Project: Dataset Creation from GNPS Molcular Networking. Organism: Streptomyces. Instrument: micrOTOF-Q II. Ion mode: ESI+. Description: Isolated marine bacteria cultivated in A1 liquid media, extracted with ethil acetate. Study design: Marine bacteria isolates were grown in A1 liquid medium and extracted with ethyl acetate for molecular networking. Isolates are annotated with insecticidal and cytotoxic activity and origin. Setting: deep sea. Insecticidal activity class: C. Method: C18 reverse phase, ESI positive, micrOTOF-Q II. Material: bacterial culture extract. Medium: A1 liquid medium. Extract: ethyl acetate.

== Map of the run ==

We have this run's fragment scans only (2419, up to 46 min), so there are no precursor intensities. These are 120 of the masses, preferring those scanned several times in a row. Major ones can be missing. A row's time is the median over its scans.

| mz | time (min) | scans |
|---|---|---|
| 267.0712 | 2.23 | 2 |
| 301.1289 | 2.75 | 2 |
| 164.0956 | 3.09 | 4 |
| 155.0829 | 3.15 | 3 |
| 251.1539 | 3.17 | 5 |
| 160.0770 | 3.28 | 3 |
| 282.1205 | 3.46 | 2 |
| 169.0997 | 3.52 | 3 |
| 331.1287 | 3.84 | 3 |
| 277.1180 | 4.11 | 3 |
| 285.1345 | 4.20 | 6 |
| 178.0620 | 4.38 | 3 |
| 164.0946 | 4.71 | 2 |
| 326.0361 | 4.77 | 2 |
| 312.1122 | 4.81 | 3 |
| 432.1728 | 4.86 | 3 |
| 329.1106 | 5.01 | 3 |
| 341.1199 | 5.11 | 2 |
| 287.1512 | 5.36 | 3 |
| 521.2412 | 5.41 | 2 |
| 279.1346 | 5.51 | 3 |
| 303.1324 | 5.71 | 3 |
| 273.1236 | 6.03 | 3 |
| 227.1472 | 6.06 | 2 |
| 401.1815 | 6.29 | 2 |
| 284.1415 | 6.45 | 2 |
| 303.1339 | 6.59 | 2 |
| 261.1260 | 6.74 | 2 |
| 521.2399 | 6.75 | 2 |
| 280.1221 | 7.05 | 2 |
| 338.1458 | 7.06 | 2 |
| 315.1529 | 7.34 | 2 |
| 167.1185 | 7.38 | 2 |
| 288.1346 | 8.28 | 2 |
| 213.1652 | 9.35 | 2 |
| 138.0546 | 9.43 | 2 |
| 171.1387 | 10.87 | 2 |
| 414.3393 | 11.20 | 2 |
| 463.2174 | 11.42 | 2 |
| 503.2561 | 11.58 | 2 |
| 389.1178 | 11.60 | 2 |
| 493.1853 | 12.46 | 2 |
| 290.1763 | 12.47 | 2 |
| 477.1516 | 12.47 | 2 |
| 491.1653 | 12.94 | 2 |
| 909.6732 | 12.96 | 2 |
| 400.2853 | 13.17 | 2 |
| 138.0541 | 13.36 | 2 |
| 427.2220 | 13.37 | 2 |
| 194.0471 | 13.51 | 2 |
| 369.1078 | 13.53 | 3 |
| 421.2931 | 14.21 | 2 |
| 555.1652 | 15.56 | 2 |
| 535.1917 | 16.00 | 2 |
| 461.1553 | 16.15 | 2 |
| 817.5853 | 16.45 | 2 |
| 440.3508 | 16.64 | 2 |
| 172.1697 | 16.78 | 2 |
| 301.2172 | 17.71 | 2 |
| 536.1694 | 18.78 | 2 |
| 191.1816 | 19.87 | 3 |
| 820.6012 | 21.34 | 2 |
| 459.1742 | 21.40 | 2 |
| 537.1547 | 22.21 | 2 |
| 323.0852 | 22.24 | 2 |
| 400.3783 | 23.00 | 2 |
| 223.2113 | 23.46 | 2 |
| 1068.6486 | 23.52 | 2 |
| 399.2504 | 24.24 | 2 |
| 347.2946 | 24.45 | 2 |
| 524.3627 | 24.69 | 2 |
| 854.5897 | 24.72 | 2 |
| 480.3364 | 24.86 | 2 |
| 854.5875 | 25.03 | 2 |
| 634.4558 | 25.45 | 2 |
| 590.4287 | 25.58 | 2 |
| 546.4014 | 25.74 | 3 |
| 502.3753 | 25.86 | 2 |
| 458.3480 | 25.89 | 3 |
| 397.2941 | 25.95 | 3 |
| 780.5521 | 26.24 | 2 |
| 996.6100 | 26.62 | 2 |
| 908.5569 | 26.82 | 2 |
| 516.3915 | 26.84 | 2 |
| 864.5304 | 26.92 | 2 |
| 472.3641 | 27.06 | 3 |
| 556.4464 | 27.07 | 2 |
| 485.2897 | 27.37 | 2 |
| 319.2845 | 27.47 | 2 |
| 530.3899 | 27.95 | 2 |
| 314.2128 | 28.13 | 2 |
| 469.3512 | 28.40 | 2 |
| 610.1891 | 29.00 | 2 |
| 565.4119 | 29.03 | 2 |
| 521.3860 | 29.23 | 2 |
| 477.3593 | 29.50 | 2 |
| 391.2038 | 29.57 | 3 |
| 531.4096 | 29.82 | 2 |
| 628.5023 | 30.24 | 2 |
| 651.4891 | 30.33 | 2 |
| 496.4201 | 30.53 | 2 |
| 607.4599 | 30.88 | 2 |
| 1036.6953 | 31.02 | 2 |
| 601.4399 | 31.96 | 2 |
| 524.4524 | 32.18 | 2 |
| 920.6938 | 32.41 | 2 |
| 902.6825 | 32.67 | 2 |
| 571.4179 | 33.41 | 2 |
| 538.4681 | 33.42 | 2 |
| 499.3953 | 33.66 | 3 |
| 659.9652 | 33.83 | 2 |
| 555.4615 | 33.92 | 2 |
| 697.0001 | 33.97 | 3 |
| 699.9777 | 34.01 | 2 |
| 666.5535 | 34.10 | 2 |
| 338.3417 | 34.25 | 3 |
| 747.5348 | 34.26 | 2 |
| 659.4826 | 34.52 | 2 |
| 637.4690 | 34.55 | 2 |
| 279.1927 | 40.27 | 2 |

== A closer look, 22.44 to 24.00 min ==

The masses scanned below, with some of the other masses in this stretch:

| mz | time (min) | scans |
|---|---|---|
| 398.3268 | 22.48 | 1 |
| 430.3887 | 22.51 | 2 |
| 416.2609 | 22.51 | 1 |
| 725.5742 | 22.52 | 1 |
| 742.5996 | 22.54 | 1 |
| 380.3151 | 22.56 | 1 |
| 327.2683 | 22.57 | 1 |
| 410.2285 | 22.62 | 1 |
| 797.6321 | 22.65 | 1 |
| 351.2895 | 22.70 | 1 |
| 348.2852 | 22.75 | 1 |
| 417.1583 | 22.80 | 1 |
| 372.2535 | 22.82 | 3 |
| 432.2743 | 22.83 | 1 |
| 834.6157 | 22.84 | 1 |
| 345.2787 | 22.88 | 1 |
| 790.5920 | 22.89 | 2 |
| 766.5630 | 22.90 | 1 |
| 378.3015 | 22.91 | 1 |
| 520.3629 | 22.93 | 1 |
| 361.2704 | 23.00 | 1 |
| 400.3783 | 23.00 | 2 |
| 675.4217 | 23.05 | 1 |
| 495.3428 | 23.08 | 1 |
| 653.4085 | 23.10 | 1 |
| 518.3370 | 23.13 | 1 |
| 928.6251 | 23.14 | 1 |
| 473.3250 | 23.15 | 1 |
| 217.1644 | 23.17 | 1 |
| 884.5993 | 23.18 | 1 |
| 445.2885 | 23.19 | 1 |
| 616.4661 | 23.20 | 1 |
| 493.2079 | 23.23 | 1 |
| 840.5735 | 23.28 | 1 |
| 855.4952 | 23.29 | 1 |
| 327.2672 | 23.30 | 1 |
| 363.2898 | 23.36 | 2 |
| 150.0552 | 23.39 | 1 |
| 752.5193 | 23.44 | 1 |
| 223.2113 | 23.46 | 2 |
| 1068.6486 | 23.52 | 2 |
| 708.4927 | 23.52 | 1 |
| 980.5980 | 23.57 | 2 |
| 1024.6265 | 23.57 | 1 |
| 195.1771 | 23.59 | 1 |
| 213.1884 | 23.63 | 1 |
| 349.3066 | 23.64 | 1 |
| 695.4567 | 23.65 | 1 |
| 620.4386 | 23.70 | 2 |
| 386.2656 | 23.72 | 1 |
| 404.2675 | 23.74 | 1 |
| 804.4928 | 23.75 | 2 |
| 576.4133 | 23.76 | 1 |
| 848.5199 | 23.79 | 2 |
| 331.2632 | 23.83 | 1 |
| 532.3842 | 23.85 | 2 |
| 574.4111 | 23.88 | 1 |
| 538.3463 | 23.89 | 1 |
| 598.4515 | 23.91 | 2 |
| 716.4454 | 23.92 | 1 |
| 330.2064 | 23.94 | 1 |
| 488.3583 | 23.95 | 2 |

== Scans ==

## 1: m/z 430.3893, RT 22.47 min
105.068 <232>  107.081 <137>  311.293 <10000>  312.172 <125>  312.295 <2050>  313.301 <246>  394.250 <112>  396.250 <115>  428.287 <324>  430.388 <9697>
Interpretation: [M]+ of C25H52NO4; a weak lead is bis(2-hydroxyethyl)-methyl-(2-octadecanoyloxyethyl)azanium, CCCCCCCCCCCCCCCCCC(=O)OCC[N+](C)(CCO)CCO or something close to it. Confidence 0.62.
Assigned peaks:
430.388 C25H52NO4+ precursor
311.293 C20H39O2+

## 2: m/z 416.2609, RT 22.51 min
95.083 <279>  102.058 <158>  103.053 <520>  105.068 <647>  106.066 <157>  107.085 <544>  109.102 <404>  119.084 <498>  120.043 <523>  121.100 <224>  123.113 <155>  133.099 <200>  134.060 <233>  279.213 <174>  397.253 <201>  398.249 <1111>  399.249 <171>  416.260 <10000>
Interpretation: Losses from the precursor: H2O to 398.249. Candidate ion formulas, none certain: C19H39NNaO7+ 0.74. Top candidate: [M+Na]+ of C19H39NO7. Under C19H39NNaO7+: peaks explained: 398.249 C19H37NNaO6+, 279.213 C14H31O5+, 134.060 C8H8NO+, 121.100 C9H13+, 109.102 C8H13+, 107.085 C8H11+, 106.066 C7H8N+, 103.053 C8H7+.

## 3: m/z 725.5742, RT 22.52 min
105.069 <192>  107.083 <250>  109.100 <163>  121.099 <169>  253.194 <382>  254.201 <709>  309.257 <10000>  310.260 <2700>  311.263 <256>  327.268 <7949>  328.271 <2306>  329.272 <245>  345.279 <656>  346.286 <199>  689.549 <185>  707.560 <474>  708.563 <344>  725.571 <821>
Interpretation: Best ion formula, uncertain: C46H77O6+. This ion alone may not settle the call. Confidence 0.78.
Assigned peaks:
725.571 C46H77O6+ precursor
707.560 C46H75O5+ loss of H2O
345.279 C23H37O2+
327.268 C23H35O+
309.257 C23H33+

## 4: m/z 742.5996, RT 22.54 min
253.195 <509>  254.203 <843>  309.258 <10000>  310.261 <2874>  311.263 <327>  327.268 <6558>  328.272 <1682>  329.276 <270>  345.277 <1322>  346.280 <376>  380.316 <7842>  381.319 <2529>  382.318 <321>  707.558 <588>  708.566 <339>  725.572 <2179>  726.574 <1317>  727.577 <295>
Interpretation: The ion is C46H80NO6+. Confidence 0.95. Likely class: Steroids and steroid derivatives. This ion alone may not settle the call.
Assigned peaks:
725.572 C46H77O6+ loss of NH3
707.558 C46H75O5+ loss of H2O + NH3
380.316 C23H42NO3+
345.277 C23H37O2+
327.268 C23H35O+
309.258 C23H33+
253.195 C19H25+

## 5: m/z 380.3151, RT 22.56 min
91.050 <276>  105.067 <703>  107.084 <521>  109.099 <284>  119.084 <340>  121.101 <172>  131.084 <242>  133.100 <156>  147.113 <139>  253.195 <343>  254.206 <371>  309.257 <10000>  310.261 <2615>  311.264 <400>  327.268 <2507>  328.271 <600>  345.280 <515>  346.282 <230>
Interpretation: The ion is C23H42NO3+. Confidence 1.00. Likely class: Steroids and steroid derivatives.
Assigned peaks:
345.280 C23H37O2+ loss of H2O + NH3
327.268 C23H35O+ loss of 2 H2O + NH3
309.257 C23H33+
107.084 C8H11+

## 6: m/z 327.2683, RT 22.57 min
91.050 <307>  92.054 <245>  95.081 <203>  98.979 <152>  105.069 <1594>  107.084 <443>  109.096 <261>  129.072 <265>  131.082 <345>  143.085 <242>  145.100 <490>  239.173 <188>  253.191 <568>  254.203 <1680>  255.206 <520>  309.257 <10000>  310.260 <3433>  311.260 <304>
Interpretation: Best ion formula, uncertain: C23H35O+. Confidence 0.63.
Assigned peaks:
309.257 C23H33+ loss of H2O
253.191 C19H25+ loss of C4H10O
145.100 C11H13+
107.084 C8H11+
105.069 C8H9+

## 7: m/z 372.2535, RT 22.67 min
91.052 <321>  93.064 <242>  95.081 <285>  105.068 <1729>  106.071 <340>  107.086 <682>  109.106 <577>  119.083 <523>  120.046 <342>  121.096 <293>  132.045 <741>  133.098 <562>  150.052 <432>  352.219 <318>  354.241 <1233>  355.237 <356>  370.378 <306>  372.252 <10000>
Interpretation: Losses from the precursor: H2O to 354.241. By mass alone: 107.086 C8H11+.

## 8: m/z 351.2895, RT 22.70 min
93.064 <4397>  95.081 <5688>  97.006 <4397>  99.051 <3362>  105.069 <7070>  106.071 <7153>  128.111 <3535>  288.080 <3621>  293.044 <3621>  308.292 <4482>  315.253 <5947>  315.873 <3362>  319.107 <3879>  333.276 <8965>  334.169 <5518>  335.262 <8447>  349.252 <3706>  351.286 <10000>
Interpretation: Best ion formula, uncertain: C22H39O3+. Some main peaks are unassigned, so the spectrum may be mixed.

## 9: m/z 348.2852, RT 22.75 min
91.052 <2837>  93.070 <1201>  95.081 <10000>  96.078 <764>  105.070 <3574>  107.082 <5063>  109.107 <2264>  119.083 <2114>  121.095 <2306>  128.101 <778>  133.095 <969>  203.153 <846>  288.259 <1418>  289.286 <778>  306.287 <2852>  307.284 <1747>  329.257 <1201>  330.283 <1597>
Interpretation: By mass alone: 133.095 C5H13N2O2+, 121.095 C4H13N2O2+, 93.070 C7H9+.

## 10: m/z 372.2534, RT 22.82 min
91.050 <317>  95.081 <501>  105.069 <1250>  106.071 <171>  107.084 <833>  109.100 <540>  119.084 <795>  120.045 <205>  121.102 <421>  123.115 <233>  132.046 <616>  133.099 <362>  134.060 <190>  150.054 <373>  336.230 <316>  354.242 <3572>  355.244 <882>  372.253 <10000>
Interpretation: Losses from the precursor: H2O to 354.242. By mass alone: 121.102 C9H13+. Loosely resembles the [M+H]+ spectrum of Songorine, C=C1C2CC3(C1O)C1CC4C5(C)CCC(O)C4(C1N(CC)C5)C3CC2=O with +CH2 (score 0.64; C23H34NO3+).

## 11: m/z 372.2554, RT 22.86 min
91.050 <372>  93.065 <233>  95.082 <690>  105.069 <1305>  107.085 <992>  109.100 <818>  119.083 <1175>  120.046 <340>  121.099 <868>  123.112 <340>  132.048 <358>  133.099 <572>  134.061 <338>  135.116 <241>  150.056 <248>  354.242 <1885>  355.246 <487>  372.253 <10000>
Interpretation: Losses from the precursor: H2O to 354.242.

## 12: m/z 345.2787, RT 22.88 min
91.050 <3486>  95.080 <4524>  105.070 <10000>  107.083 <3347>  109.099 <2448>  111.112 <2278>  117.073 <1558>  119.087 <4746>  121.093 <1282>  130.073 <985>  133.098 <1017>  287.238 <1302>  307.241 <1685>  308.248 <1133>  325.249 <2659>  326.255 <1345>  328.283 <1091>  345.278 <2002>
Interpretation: Best ion formula, uncertain: C23H37O2+.

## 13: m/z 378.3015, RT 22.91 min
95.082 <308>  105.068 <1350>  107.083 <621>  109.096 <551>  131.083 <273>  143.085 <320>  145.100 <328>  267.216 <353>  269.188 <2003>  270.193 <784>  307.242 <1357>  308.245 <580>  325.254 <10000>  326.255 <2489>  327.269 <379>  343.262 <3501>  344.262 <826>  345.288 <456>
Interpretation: Losses from the precursor: H2O + NH3 to 343.262. Candidate ion formulas, none certain: C23H40NO3+ 0.79. Top candidate: [M+H]+ of C23H39NO3. Under C23H40NO3+: fragment formulas: 343.262 C23H35O2+, 325.254 C23H33O+, 307.242 C23H31+, 105.068 C8H9+.

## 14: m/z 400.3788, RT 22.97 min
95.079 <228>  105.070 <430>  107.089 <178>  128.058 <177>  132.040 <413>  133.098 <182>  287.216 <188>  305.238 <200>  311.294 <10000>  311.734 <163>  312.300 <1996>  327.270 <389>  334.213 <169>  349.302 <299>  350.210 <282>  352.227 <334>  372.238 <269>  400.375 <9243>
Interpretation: The ion is C24H50NO3+. A better scan would help confirm this. Confidence 0.97.
Assigned peaks:
400.375 C24H50NO3+ precursor
311.294 C20H39O2+ loss of C4H11NO
105.070 C8H9+
Candidates for C24H50NO3 [M]+, with the chance of each:
42% 2-hydroxyethyl-dimethyl-(2-octadecanoyloxyethyl)azanium, CCCCCCCCCCCCCCCCCC(=O)OCC[N+](C)(C)CCO
58% not listed

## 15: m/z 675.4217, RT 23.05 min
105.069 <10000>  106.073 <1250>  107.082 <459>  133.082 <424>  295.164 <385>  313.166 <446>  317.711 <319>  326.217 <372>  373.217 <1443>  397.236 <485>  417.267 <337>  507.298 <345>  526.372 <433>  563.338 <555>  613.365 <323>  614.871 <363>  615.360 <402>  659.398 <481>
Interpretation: Candidate ion formulas, none certain: C37H59N2O9+ 0.15.

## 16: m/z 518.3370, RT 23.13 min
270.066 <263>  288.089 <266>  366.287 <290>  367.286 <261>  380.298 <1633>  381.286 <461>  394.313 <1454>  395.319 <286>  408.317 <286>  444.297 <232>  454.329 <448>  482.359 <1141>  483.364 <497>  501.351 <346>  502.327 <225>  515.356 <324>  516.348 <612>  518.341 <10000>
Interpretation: Losses from the precursor: HCl to 482.359.

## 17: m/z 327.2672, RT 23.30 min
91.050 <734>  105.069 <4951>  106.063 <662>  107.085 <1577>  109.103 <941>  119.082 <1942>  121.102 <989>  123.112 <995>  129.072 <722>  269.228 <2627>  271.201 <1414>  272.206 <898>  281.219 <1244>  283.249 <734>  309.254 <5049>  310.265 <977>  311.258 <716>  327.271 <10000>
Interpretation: Losses from the precursor: H2O to 309.254, C4H8 to 271.201. By mass alone: 121.102 C9H13+.

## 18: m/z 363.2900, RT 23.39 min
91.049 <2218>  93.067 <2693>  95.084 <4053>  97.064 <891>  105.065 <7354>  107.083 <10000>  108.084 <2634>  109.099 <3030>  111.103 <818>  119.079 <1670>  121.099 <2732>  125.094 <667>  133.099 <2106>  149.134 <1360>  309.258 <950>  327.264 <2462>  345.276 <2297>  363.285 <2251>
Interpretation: Losses from the precursor: H2O to 345.276. By mass alone: 119.079 C4H11N2O2+.

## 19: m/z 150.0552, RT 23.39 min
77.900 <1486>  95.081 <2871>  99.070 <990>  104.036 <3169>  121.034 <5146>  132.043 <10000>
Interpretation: Best ion formula, uncertain: C8H8NO2+. Some main peaks are unassigned, so the spectrum may be mixed.

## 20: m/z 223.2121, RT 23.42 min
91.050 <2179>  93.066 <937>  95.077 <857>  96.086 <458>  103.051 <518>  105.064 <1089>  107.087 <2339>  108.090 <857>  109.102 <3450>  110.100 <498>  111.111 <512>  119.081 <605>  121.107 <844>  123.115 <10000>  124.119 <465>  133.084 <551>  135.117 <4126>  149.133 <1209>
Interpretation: No confident match or formula.

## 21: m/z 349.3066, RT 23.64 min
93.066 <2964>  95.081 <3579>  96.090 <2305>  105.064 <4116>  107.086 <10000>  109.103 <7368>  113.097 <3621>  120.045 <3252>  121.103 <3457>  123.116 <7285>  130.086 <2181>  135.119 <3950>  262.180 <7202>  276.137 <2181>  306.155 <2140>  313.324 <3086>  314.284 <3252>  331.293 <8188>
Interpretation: Losses from the precursor: H2O to 331.293. By mass alone: 113.097 C7H13O+, 107.086 C8H11+, 105.064 C3H9N2O2+.

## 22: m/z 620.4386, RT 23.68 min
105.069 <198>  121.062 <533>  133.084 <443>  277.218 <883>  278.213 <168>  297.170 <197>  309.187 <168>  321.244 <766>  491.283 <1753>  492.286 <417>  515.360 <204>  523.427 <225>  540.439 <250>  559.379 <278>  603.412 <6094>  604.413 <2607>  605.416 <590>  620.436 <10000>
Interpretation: Tentatively Igepal CA, CC(C)(C)CC(C)(C)c1ccc(OCCOCCOCCOCCOCCOCCOCCOCCOCCO)cc1 (C32H58O10, [M+NH4]+). Confidence 0.51.
Assigned peaks:
620.436 C32H62NO10+ precursor
603.412 C32H59O10+ loss of NH3
559.379 C30H55O9+ loss of C2H7NO
491.283 C24H43O10+
277.218 C18H29O2+
133.084 C6H13O3+
121.062 C8H9O+
Candidates for C32H58O10 [M+NH4]+, with the chance of each:
51% Igepal CA, CC(C)(C)CC(C)(C)c1ccc(OCCOCCOCCOCCOCCOCCOCCOCCOCCO)cc1
49% not listed

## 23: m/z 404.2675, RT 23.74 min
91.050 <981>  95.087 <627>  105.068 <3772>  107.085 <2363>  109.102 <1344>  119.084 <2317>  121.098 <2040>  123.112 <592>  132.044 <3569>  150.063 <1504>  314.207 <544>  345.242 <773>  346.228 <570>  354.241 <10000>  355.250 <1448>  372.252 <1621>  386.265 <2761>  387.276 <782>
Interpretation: By mass alone: 109.102 C8H13+, 95.087 C7H11+.

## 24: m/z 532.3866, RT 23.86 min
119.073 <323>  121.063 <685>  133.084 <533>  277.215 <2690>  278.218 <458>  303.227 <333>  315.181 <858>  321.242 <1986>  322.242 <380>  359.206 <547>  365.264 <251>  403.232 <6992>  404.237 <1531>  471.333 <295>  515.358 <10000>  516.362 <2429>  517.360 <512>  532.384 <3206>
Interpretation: Tentatively CC(C)(C)CC(C)(C)c1ccc(OCCOCCOCCOCCOCCOCCOCCO)cc1 (C28H50O8, [M+NH4]+). Confidence 0.63. Likely class: Benzene and substituted derivatives.
Assigned peaks:
532.384 C28H54NO8+ precursor
515.358 C28H51O8+ loss of NH3
403.232 C20H35O8+
359.206 C18H31O7+
315.181 C16H27O6+
277.215 C18H29O2+
121.063 C8H9O+
Candidates for C28H50O8 [M+NH4]+, with the chance of each:
63% CC(C)(C)CC(C)(C)c1ccc(OCCOCCOCCOCCOCCOCCOCCO)cc1
3% CCCCCC(C)(C)c1ccc(OCCOCCOCCOCCOCCOCCOCCO)cc1
34% not listed

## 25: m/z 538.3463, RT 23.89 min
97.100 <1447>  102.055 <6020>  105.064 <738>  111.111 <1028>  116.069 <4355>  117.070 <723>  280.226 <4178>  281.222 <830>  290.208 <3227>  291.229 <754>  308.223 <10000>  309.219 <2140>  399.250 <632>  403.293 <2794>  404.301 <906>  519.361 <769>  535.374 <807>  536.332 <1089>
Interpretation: By mass alone: 116.069 C5H10NO2+, 105.064 C3H9N2O2+, 102.055 C4H8NO2+, 97.100 C7H13+.

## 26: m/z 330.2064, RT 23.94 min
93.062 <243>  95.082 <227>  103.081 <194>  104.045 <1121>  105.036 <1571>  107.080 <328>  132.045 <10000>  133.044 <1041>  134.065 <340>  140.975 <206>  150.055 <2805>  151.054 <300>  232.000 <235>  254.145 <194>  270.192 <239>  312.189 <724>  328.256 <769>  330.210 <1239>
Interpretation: The ion is C20H28NO3+. Confidence 0.92.
Assigned peaks:
150.055 C8H8NO2+
132.045 C8H6NO+

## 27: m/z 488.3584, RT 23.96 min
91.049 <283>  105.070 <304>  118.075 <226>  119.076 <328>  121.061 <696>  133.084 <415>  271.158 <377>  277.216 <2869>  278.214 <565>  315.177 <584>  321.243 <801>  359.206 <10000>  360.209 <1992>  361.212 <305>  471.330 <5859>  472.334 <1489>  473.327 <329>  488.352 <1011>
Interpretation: Likely CC(C)(C)CC(C)(C)c1ccc(OCCOCCOCCOCCOCCOCCO)cc1 (C26H46O7, [M+NH4]+). Confidence 0.73. Likely class: Benzene and substituted derivatives.
Assigned peaks:
488.352 C26H50NO7+ precursor
471.330 C26H47O7+ loss of NH3
359.206 C18H31O7+
315.177 C16H27O6+
Candidates for C26H46O7 [M+NH4]+, with the chance of each:
73% CC(C)(C)CC(C)(C)c1ccc(OCCOCCOCCOCCOCCOCCO)cc1
27% not listed

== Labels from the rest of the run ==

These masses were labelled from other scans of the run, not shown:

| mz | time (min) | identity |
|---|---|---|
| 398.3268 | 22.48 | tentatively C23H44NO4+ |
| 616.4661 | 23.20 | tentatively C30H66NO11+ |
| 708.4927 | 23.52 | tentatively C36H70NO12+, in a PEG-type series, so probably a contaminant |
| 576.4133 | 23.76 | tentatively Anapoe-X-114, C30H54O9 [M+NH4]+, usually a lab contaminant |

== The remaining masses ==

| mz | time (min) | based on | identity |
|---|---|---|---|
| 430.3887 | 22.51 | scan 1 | tentatively bis(2-hydroxyethyl)-methyl-(2-octadecanoyloxyethyl)azanium or an isomer, C25H52NO4 [M]+, usually a lab contaminant |
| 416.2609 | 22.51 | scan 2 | unknown |
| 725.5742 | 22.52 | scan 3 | tentatively C46H77O6+ |
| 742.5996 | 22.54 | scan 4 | probably C46H80NO6+ |
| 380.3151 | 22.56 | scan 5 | C23H42NO3+ |
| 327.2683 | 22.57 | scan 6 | tentatively C23H35O+ |
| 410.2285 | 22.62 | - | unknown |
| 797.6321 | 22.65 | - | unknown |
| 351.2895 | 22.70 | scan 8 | tentatively C22H39O3+ (the spectrum may be mixed) |
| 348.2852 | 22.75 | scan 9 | unknown |
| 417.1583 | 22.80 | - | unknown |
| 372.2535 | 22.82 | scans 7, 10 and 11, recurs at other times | unknown (perhaps background, or a peak's tail) |
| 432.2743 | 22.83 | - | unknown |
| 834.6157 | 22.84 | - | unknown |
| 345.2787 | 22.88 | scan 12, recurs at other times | tentatively C23H37O2+ (perhaps background, or a peak's tail) |
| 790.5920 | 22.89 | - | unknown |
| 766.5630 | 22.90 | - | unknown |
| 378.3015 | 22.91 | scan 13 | unknown |
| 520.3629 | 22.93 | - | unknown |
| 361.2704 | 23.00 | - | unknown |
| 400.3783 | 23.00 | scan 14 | probably C24H50NO3+ |
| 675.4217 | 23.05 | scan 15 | unknown |
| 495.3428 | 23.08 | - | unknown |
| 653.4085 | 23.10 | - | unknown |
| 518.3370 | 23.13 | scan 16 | unknown |
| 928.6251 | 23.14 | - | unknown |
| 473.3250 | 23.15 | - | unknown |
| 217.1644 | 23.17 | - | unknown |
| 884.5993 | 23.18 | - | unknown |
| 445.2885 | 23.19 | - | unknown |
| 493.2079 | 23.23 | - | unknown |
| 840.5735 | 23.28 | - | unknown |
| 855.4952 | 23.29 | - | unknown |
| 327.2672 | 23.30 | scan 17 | unknown |
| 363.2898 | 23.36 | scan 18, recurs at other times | unknown (perhaps background, or a peak's tail) |
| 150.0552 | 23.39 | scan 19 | tentatively C8H8NO2+ (the spectrum may be mixed) |
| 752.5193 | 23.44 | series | likely a PEG-type polymer or detergent, one of a series with steps of C2H4O |
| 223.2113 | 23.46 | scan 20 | unknown |
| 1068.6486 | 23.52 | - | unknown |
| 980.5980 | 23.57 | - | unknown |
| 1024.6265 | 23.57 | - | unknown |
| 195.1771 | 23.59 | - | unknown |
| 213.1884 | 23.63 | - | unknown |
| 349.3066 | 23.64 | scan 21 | unknown |
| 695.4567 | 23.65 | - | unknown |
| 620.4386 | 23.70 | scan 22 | tentatively Igepal CA, C32H58O10 [M+NH4]+, usually a lab contaminant |
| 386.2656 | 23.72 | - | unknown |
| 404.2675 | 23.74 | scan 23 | unknown |
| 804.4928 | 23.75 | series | likely a PEG-type polymer or detergent, one of a series with steps of C2H4O |
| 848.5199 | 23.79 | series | likely a PEG-type polymer or detergent, one of a series with steps of C2H4O |
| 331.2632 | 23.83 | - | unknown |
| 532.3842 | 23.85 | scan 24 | tentatively CC(C)(C)CC(C)(C)c1ccc(OCCOCCOCCOCCOCCOCCOCCO)cc1, C28H50O8 [M+NH4]+, usually a lab contaminant |
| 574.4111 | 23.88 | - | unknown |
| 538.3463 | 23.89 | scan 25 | unknown |
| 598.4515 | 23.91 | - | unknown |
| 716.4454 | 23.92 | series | likely a PEG-type polymer or detergent, one of a series with steps of C2H4O |
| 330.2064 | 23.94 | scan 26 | C20H28NO3+ |
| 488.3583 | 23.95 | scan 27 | likely CC(C)(C)CC(C)(C)c1ccc(OCCOCCOCCOCCOCCOCCO)cc1, C26H46O7 [M+NH4]+, usually a lab contaminant |